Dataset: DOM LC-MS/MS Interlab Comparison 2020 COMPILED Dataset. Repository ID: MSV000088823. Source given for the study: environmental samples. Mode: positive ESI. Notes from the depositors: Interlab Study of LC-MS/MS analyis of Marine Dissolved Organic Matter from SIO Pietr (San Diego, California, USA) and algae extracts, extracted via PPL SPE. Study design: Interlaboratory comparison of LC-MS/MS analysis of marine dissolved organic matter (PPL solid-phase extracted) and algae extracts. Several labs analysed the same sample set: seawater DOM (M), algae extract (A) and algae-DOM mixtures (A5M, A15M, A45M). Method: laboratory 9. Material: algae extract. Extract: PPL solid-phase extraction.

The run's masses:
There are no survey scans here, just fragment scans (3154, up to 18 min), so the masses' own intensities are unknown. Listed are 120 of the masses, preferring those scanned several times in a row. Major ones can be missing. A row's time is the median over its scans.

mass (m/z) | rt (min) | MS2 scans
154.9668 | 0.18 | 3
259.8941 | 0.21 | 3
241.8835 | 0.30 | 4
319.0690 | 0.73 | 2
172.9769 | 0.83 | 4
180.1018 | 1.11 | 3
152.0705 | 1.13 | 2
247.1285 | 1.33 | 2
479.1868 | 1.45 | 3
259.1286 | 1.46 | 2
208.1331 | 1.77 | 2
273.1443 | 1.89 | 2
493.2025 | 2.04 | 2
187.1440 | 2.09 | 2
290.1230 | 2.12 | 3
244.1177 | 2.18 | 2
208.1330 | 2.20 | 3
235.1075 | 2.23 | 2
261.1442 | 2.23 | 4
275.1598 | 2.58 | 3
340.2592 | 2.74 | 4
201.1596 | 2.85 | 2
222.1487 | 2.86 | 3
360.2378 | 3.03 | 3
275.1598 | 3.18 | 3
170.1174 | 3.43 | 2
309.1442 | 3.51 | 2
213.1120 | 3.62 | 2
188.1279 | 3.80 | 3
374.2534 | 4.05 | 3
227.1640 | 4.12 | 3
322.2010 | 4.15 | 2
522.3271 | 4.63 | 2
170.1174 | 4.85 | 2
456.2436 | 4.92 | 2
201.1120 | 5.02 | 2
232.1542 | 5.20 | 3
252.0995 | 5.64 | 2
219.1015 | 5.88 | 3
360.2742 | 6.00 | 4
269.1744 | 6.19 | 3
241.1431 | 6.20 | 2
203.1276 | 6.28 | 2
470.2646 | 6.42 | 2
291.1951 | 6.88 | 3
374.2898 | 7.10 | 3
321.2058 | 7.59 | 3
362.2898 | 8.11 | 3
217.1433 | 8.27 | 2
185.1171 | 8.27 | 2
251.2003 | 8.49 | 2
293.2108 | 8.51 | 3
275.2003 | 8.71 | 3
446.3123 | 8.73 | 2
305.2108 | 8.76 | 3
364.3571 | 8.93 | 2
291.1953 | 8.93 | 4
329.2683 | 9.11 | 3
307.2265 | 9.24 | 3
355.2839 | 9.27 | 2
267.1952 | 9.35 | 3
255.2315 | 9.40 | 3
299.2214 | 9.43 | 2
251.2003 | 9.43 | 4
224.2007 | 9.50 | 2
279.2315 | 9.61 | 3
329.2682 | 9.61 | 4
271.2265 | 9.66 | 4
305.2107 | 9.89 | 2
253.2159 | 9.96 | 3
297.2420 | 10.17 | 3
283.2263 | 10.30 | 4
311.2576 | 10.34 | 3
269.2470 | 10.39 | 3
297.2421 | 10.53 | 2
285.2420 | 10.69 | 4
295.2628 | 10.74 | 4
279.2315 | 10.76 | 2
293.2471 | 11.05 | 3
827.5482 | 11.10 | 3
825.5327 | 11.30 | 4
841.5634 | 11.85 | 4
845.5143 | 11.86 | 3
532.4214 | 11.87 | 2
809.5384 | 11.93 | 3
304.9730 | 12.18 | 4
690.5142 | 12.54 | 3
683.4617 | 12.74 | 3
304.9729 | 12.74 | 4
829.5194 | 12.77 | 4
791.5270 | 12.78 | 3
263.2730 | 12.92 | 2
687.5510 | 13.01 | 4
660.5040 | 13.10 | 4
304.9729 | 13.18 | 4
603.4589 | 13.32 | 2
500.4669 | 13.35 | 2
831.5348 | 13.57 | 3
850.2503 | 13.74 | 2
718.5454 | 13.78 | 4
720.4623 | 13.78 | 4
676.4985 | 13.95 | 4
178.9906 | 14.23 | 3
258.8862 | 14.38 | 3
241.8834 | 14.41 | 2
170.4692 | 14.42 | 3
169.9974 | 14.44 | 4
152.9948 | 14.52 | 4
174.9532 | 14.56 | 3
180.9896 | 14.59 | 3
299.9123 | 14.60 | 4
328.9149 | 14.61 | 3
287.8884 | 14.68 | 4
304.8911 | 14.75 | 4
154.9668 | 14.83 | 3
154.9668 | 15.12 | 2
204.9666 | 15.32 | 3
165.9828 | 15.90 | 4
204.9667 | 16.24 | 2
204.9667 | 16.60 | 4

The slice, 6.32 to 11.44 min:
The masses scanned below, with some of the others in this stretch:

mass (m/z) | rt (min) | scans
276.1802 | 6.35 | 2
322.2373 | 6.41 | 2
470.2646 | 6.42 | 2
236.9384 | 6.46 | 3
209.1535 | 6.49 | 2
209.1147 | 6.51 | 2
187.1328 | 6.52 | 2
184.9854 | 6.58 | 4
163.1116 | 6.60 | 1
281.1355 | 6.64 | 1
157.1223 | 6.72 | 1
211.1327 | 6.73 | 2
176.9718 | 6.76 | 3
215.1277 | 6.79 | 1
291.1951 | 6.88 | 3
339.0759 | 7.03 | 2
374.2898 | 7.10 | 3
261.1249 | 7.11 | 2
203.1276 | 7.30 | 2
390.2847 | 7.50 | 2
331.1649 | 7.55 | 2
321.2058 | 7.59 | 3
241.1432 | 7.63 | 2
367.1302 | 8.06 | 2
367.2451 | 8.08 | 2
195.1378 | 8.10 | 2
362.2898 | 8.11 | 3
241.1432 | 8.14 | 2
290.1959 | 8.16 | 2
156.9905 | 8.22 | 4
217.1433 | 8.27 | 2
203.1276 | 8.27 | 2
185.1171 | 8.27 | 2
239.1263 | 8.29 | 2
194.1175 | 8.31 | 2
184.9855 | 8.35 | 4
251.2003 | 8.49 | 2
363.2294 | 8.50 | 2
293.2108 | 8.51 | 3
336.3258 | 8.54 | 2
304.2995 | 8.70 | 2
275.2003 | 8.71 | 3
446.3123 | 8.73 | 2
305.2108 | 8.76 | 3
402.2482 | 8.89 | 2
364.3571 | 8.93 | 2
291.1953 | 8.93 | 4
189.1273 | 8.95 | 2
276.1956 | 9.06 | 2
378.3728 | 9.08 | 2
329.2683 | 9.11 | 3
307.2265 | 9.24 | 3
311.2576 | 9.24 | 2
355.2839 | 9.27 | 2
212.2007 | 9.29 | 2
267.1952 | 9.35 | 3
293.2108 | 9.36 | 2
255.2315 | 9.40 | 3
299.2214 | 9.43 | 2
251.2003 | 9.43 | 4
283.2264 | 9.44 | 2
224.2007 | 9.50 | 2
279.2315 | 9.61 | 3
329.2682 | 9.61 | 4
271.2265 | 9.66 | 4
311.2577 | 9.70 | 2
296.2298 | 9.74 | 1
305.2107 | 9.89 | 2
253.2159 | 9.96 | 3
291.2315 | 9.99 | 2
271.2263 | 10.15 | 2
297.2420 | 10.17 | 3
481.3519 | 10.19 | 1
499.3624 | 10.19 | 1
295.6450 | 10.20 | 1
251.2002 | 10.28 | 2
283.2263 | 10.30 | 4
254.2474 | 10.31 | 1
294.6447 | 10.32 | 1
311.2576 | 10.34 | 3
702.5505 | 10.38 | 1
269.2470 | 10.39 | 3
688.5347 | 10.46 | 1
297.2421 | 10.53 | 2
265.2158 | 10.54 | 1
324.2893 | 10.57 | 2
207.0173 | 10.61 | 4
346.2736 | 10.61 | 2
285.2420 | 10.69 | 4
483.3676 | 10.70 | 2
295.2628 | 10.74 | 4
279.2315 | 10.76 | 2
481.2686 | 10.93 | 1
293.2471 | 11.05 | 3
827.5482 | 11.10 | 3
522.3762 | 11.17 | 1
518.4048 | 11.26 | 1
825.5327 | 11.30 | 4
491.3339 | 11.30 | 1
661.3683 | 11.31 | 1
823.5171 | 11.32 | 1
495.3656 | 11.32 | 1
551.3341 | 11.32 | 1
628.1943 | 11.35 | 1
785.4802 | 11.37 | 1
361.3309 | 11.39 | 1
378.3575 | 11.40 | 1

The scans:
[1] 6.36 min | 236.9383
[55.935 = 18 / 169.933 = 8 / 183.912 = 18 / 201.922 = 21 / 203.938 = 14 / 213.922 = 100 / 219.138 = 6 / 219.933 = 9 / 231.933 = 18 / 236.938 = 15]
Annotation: Likely inorganic or metal-containing ion.

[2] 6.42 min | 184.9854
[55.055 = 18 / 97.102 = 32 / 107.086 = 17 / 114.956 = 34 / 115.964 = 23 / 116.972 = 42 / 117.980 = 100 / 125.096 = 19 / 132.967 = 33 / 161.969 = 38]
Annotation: Likely inorganic or metal-containing ion.

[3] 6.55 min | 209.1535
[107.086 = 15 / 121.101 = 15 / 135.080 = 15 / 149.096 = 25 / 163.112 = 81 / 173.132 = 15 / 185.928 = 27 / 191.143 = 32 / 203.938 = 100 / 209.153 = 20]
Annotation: Ion formula C13H21O2+; adduct and structure open.
Assigned peaks: 107.086 C8H11+; 121.101 C9H13+ (C4H8O2 lost); 135.080 C9H11O+ (C4H10O lost); 149.096 C10H13O+ (C3H8O lost); 163.112 C11H15O+ (C2H6O lost); 173.132 C13H17+ (2 H2O lost); 191.143 C13H19O+ (H2O lost); 209.153 precursor

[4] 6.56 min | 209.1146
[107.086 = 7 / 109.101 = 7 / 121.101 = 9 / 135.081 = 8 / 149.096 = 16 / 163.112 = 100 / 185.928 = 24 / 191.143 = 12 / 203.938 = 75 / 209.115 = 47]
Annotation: Tentative composition C10H18NaO3+. This scan alone may not settle the call.

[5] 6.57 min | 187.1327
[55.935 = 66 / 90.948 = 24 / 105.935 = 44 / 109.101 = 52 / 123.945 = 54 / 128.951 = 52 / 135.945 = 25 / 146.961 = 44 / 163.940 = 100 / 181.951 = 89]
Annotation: Likely inorganic or metal-containing ion.

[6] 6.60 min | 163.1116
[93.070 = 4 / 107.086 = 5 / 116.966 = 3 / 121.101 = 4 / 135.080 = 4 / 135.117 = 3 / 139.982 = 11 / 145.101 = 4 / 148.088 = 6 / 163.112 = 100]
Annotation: Tentative composition C11H15O+.
Assigned peaks: 93.070 C7H9+ (C4H6O lost); 107.086 C8H11+ (C3H4O lost); 121.101 C9H13+ (C2H2O lost); 135.080 C9H11O+ (C2H4 lost); 135.117 C10H15+ (CO lost); 145.101 C11H13+ (H2O lost); 148.088 C10H12O+•; 163.112 precursor

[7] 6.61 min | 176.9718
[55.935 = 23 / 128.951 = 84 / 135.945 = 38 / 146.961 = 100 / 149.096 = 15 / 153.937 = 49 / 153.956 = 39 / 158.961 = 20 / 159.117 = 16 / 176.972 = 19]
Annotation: Likely inorganic or metal-containing ion.

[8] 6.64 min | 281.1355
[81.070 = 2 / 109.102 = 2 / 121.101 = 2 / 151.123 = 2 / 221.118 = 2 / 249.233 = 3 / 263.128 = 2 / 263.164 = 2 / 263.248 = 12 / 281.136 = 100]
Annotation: Ion formula C13H22NaO5+; adduct and structure open. Another ion of the same compound would help confirm this.

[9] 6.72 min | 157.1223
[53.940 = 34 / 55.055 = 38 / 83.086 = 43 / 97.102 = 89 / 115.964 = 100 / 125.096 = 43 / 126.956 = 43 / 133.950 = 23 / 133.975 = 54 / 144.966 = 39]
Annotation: C9H17O2+; most likely C9H16O2 as [M+H]+. No structure assigned. Some main peaks are unassigned, so the spectrum may be mixed.

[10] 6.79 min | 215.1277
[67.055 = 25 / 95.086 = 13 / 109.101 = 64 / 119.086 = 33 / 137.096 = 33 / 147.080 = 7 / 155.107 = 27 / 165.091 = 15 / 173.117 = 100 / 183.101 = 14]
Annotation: C11H19O4+; most likely C11H18O4 as [M+H]+. No structure assigned.
Assigned peaks: 67.055 C5H7+; 95.086 C7H11+; 109.101 C8H13+; 119.086 C9H11+; 137.096 C9H13O+ (C2H6O3 lost); 147.080 C10H11O+; 155.107 C9H15O2+ (C2H4O2 lost); 165.091 C10H13O2+; 173.117 C9H17O3+ (C2H2O lost); 183.101 C10H15O3+ (CH4O lost)

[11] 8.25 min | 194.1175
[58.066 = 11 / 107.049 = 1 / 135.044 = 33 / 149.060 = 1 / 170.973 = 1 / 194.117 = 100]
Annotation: C11H16NO2+; most likely C11H16NO2 as [M]+. No structure assigned.
Candidates for C11H16NO2 [M]+, with the chance of each: (4-carboxyphenyl)methyl-trimethylazanium, C[N+](C)(C)Cc1ccc(C(=O)O)cc1 (53%); (3-carboxyphenyl)methyl-trimethylazanium, C[N+](C)(C)Cc1cccc(C(=O)O)c1 (6%); other (41%)
Assigned peaks: 58.066 C3H8N+; 135.044 C8H7O2+ (C3H9N lost); 194.117 precursor

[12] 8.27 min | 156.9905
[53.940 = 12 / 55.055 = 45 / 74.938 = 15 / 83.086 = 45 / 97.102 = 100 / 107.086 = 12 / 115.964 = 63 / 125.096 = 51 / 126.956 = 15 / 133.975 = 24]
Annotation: Likely inorganic or metal-containing ion. This scan alone may not settle the call.

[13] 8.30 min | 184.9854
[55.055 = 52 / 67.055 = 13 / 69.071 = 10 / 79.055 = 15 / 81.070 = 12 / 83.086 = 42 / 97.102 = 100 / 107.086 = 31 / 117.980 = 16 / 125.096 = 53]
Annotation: Likely inorganic or metal-containing ion. This scan alone may not settle the call.

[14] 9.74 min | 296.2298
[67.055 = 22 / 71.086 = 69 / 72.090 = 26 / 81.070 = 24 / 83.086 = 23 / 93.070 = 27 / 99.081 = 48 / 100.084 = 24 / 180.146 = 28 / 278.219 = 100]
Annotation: Ion formula C18H31O3+; adduct and structure open. Likely class: Fatty Acyls. What was isolated is the M+1 isotope of that ion.

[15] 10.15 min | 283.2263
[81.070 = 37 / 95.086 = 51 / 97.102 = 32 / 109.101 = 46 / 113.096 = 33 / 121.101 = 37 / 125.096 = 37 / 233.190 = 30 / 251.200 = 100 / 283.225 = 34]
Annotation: Tentatively the lipid FA 16:2;O methyl ester (C17H30O3, [M+H]+).
Assigned peaks: 81.070 C6H9+; 95.086 C7H11+; 97.102 C7H13+; 109.101 C8H13+; 113.096 C7H13O+; 121.101 C9H13+; 125.096 C8H13O+; 233.190 C16H25O+; 251.200 C16H27O2+ (CH4O lost); 283.225 precursor

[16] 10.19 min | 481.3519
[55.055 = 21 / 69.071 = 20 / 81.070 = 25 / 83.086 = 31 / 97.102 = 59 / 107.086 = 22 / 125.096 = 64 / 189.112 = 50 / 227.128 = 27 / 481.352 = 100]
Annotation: Tentative composition C28H49O6+.
Assigned peaks: 55.055 C4H7+; 69.071 C5H9+; 81.070 C6H9+; 83.086 C6H11+; 97.102 C7H13+; 107.086 C8H11+; 125.096 C8H13O+; 189.112 C9H17O4+; 227.128 C12H19O4+; 481.352 precursor

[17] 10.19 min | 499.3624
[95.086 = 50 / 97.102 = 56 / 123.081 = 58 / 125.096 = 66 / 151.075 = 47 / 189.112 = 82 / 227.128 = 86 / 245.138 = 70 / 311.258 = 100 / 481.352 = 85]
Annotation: Tentative composition C28H51O7+.
Assigned peaks: 95.086 C7H11+; 97.102 C7H13+; 123.081 C8H11O+; 125.096 C8H13O+; 151.075 C9H11O2+; 189.112 C9H17O4+; 227.128 C12H19O4+; 245.138 C12H21O5+; 311.258 C19H35O3+; 481.352 C28H49O6+ (H2O lost)

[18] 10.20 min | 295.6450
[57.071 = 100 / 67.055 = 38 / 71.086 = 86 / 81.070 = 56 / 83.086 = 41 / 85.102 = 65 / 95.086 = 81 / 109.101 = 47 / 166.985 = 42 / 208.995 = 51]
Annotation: By mass alone: 95.086 C7H11+, 85.102 C6H13+, 83.086 C6H11+, 81.070 C6H9+.

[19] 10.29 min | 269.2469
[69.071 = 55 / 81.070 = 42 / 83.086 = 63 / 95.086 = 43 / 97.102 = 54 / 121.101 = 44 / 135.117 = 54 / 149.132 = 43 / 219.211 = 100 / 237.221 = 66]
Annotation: Ion formula C17H33O2+; adduct and structure open.
Assigned peaks: 69.071 C5H9+; 81.070 C6H9+; 83.086 C6H11+; 95.086 C7H11+; 97.102 C7H13+; 121.101 C9H13+; 135.117 C10H15+; 219.211 C16H27+; 237.221 C16H29O+ (CH4O lost)

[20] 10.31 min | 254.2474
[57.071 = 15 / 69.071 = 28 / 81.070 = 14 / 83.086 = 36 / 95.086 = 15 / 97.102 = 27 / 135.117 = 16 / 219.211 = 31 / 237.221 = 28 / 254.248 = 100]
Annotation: C16H32NO+; most likely C16H31NO as [M+H]+. No structure assigned.
Assigned peaks: 57.071 C4H9+; 69.071 C5H9+; 81.070 C6H9+; 83.086 C6H11+; 95.086 C7H11+; 97.102 C7H13+; 135.117 C10H15+; 219.211 C16H27+ (H2O + NH3 lost); 237.221 C16H29O+ (NH3 lost); 254.248 precursor

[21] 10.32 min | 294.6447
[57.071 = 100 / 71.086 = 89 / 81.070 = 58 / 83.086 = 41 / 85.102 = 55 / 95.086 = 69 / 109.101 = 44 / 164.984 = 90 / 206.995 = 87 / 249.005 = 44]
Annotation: By mass alone: 85.102 C6H13+, 83.086 C6H11+, 81.070 C6H9+.

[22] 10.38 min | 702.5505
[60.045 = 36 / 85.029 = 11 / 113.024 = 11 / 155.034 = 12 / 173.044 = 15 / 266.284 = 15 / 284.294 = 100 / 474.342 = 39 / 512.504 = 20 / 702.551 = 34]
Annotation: Tentative composition C39H76NO9+.
Assigned peaks: 60.045 C2H6NO+; 85.029 C4H5O2+; 113.024 C5H5O3+; 155.034 C7H7O4+; 173.044 C7H9O5+; 266.284 C18H36N+; 284.294 C18H38NO+; 474.342 C25H48NO7+; 512.504 C32H66NO3+; 702.551 precursor

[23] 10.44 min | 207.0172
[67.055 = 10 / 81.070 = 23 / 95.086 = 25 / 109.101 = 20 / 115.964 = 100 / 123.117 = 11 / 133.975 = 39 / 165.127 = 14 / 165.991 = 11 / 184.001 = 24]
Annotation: Unassigned.

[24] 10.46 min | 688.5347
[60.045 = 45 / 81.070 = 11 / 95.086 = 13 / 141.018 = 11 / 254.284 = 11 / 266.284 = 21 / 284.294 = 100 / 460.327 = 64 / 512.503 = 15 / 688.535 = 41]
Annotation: Likely alpha-glucuronyl ceramide, CCCCCCCCCCCCCCCC(O)C(COC1OC(C(=O)O)C(O)C(O)C1O)NC(=O)CCCCCCCCCCCCC or a close isomer (C38H73NO9, [M+H]+).
Assigned peaks: 60.045 C2H6NO+; 81.070 C6H9+; 95.086 C7H11+; 141.018 C6H5O4+; 254.284 C17H36N+; 266.284 C18H36N+; 284.294 C18H38NO+; 460.327 C24H46NO7+; 512.503 C32H66NO3+; 688.535 precursor

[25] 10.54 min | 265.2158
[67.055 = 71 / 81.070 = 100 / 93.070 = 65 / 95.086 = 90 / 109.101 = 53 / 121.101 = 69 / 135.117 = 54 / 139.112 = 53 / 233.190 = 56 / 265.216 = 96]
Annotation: Tentatively the lipid FA 16:3 methyl ester (C17H28O2, [M+H]+).
Assigned peaks: 67.055 C5H7+; 81.070 C6H9+; 93.070 C7H9+; 95.086 C7H11+; 109.101 C8H13+; 121.101 C9H13+; 135.117 C10H15+; 139.112 C9H15O+; 233.190 C16H25O+ (CH4O lost); 265.216 precursor

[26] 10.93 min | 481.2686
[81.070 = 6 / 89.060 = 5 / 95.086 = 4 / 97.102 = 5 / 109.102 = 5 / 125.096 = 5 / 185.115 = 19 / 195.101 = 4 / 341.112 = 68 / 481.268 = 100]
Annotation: Formula candidates: C24H43NaO6P+, score 0.50. The first would be C24H43O6P as [M+Na]+. Assuming C24H43NaO6P+: assigned product ions: 341.112 C14H23NaO6P+, 195.101 C11H15O3+, 185.115 C8H18NaO3+, 125.096 C8H13O+, 109.102 C8H13+, 97.102 C7H13+, 95.086 C7H11+, 81.070 C6H9+.

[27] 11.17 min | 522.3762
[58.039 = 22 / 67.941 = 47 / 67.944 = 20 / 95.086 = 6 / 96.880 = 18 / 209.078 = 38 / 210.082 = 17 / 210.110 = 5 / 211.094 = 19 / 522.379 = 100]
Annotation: Ion formula C28H53NNaO6+; adduct and structure open. Another ion of the same compound would help confirm this.

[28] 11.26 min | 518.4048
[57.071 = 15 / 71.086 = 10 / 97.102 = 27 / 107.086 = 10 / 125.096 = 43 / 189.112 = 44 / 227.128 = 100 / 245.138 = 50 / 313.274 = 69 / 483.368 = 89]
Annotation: Tentative composition C28H56NO7+.
Assigned peaks: 57.071 C4H9+; 71.086 C5H11+; 97.102 C7H13+; 107.086 C8H11+; 125.096 C8H13O+; 189.112 C9H17O4+; 227.128 C12H19O4+; 245.138 C12H21O5+; 313.274 C19H37O3+; 483.368 C28H51O6+ (H2O + NH3 lost)

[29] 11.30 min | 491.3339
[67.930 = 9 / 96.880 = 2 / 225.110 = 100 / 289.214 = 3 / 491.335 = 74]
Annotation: Tentative composition C27H48NaO6+. Another ion of the same compound would help confirm this.
Assigned peaks: 225.110 C10H18NaO4+; 491.335 precursor

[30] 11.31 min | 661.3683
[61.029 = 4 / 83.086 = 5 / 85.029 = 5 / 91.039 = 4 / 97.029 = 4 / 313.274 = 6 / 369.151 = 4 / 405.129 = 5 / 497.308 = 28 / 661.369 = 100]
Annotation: By mass alone: 97.029 C5H5O2+, 91.039 C3H7O3+, 85.029 C4H5O2+, 83.086 C6H11+.

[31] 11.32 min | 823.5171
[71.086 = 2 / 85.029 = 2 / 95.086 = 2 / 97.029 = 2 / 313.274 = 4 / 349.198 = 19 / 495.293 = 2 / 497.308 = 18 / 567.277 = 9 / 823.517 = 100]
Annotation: By mass alone: 97.029 C5H5O2+, 95.086 C7H11+, 85.029 C4H5O2+.

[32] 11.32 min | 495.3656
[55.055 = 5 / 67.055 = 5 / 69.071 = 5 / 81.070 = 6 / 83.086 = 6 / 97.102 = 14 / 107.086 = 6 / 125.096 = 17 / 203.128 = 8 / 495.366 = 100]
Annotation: Tentative composition C29H51O6+.
Assigned peaks: 55.055 C4H7+; 67.055 C5H7+; 69.071 C5H9+; 81.070 C6H9+; 83.086 C6H11+; 97.102 C7H13+; 107.086 C8H11+; 125.096 C8H13O+; 203.128 C10H19O4+; 495.366 precursor

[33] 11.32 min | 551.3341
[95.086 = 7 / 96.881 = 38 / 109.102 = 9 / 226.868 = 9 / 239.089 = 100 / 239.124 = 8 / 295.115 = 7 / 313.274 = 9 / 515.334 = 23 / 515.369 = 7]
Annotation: Ion formula C29H52KO7+; adduct and structure open. Another ion of the same compound would help confirm this.

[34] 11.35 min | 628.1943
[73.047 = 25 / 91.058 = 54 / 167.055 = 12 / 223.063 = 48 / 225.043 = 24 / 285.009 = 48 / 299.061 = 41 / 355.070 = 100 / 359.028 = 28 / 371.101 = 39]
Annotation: Likely siloxane background ion.

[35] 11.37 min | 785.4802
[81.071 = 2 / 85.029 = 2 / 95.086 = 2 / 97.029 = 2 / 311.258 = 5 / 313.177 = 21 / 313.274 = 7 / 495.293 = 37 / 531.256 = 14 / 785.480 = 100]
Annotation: By mass alone: 97.029 C5H5O2+, 95.086 C7H11+, 85.029 C4H5O2+.

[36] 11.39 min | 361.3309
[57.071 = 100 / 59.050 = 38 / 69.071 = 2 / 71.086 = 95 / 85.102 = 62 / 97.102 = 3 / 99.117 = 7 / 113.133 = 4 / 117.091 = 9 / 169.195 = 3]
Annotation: Tentatively 1-[1-(1-dodecoxypropan-2-yloxy)propan-2-yloxy]propan-2-ol, CCCCCCCCCCCCOCC(C)OCC(C)OCC(C)O or a related isomer (C21H44O4, [M+H]+). Likely class: Organooxygen compounds.
Assigned peaks: 57.071 C4H9+; 59.050 C3H7O+; 71.086 C5H11+; 85.102 C6H13+; 99.117 C7H15+; 117.091 C6H13O2+

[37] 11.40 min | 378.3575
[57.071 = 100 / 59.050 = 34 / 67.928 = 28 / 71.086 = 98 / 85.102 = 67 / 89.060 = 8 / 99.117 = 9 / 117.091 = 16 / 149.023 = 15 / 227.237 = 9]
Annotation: Appears at about the same time as scan 36, and together they fit one molecule, C21H44O4, as [M+H]+ there and [M+NH4]+ here. Tentatively 1-[1-(1-dodecoxypropan-2-yloxy)propan-2-yloxy]propan-2-ol, CCCCCCCCCCCCOCC(C)OCC(C)OCC(C)O or a related isomer (C21H44O4, [M+NH4]+). Likely class: Organooxygen compounds.
Assigned peaks: 57.071 C4H9+; 59.050 C3H7O+; 71.086 C5H11+; 85.102 C6H13+; 99.117 C7H15+; 117.091 C6H13O2+

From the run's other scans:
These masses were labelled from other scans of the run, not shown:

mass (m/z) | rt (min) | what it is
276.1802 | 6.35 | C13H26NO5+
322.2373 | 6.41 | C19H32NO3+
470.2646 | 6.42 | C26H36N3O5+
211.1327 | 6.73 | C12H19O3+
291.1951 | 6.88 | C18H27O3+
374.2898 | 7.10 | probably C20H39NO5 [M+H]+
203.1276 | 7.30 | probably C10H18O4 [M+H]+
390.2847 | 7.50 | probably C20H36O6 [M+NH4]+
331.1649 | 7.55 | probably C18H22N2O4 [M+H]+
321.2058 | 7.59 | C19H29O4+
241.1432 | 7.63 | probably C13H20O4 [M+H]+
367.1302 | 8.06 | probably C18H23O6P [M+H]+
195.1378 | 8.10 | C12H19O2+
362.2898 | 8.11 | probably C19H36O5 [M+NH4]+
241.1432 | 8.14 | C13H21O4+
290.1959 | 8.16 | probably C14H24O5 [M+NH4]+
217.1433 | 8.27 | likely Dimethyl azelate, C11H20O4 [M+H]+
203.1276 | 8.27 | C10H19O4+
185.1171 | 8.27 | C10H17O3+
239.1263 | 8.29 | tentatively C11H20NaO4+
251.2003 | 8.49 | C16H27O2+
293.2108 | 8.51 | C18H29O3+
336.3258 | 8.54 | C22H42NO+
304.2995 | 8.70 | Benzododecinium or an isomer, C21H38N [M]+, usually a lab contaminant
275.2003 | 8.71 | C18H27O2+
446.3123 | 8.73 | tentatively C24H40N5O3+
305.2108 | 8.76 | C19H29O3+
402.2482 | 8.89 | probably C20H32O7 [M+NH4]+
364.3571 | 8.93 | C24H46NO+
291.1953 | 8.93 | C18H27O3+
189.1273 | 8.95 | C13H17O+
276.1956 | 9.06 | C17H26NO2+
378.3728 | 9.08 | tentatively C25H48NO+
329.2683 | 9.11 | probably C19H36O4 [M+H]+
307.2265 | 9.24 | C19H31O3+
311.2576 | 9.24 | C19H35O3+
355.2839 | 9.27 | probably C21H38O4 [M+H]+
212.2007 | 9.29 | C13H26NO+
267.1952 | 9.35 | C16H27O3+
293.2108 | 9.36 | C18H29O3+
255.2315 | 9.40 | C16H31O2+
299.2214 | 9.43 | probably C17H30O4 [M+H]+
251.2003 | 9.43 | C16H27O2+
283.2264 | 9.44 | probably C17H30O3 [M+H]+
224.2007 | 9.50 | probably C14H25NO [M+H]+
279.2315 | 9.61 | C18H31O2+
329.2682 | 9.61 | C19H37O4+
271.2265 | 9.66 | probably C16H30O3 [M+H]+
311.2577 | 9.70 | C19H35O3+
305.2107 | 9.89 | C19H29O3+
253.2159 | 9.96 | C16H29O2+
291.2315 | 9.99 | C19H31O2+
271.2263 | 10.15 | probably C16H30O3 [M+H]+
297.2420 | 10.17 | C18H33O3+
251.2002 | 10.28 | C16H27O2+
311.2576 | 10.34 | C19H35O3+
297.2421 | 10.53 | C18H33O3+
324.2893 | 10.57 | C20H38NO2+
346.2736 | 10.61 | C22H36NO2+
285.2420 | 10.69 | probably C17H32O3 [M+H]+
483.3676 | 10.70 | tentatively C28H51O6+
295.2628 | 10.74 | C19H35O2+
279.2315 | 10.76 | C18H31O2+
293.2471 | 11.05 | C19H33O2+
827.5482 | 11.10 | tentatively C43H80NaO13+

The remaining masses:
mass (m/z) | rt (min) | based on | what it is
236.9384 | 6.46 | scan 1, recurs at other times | probably an inorganic or metal-containing ion (perhaps background, or a peak's tail)
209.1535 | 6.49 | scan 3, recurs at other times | C13H21O2+ (perhaps background, or a peak's tail)
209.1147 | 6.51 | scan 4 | tentatively C10H18NaO3+
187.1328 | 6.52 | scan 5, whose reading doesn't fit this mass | no label
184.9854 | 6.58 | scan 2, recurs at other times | probably an inorganic or metal-containing ion (perhaps background, or a peak's tail)
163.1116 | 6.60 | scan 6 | tentatively C11H15O+
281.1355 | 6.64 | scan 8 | probably C13H22NaO5+
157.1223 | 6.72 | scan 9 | probably C9H16O2 [M+H]+ (the spectrum may be mixed)
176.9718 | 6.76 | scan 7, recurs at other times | probably an inorganic or metal-containing ion (perhaps background, or a peak's tail)
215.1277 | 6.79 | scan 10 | probably C11H18O4 [M+H]+
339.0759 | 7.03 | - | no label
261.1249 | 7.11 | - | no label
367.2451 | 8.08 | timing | probably [M+Na]+ of the molecule that gives 362.2898 (C19H36O5)
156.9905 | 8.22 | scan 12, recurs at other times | probably an inorganic or metal-containing ion (perhaps background, or a peak's tail)
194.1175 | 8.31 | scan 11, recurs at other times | probably C11H16NO2 [M]+ (perhaps background, or a peak's tail)
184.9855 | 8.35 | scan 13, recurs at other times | probably an inorganic or metal-containing ion (perhaps background, or a peak's tail)
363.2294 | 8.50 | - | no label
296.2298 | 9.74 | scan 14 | perhaps an isotope peak of C18H31O3+
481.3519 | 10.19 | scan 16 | tentatively C28H49O6+
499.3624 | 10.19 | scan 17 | tentatively C28H51O7+
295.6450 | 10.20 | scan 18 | no label
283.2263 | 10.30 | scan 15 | tentatively FA 16:2;O methyl ester, C17H30O3 [M+H]+
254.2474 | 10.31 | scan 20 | probably C16H31NO [M+H]+
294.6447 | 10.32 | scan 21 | no label
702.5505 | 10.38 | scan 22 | tentatively C39H76NO9+
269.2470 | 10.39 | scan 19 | C17H33O2+
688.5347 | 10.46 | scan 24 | likely alpha-glucuronyl ceramide or an isomer, C38H73NO9 [M+H]+
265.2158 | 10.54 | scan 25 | tentatively FA 16:3 methyl ester, C17H28O2 [M+H]+
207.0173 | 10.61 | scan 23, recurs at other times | no label (perhaps background, or a peak's tail)
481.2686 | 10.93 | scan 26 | no label
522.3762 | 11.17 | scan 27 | probably C28H53NNaO6+
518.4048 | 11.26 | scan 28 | tentatively C28H56NO7+
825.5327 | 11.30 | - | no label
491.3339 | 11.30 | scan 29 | tentatively C27H48NaO6+
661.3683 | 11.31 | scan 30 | no label
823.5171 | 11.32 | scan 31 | no label
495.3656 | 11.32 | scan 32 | tentatively C29H51O6+
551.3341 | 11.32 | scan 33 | probably C29H52KO7+
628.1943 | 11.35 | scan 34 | probably a siloxane background ion
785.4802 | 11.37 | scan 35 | no label
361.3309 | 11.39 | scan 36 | tentatively 1-[1-(1-dodecoxypropan-2-yloxy)propan-2-yloxy]propan-2-ol or an isomer, C21H44O4 [M+H]+, usually a lab contaminant
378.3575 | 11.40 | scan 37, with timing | probably [M+NH4]+ of the molecule that gives 361.3309 (C21H44O4), usually a lab contaminant

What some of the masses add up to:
- At 8.11 min, 2 masses probably come from one molecule, C19H36O5: 362.2898 [M+NH4]+ and 367.2451 [M+Na]+.
- At 11.39 min, 2 masses probably come from one molecule, tentatively 1-[1-(1-dodecoxypropan-2-yloxy)propan-2-yloxy]propan-2-ol or an isomer (C21H44O4), usually a lab contaminant: 361.3309 [M+H]+ and 378.3575 [M+NH4]+.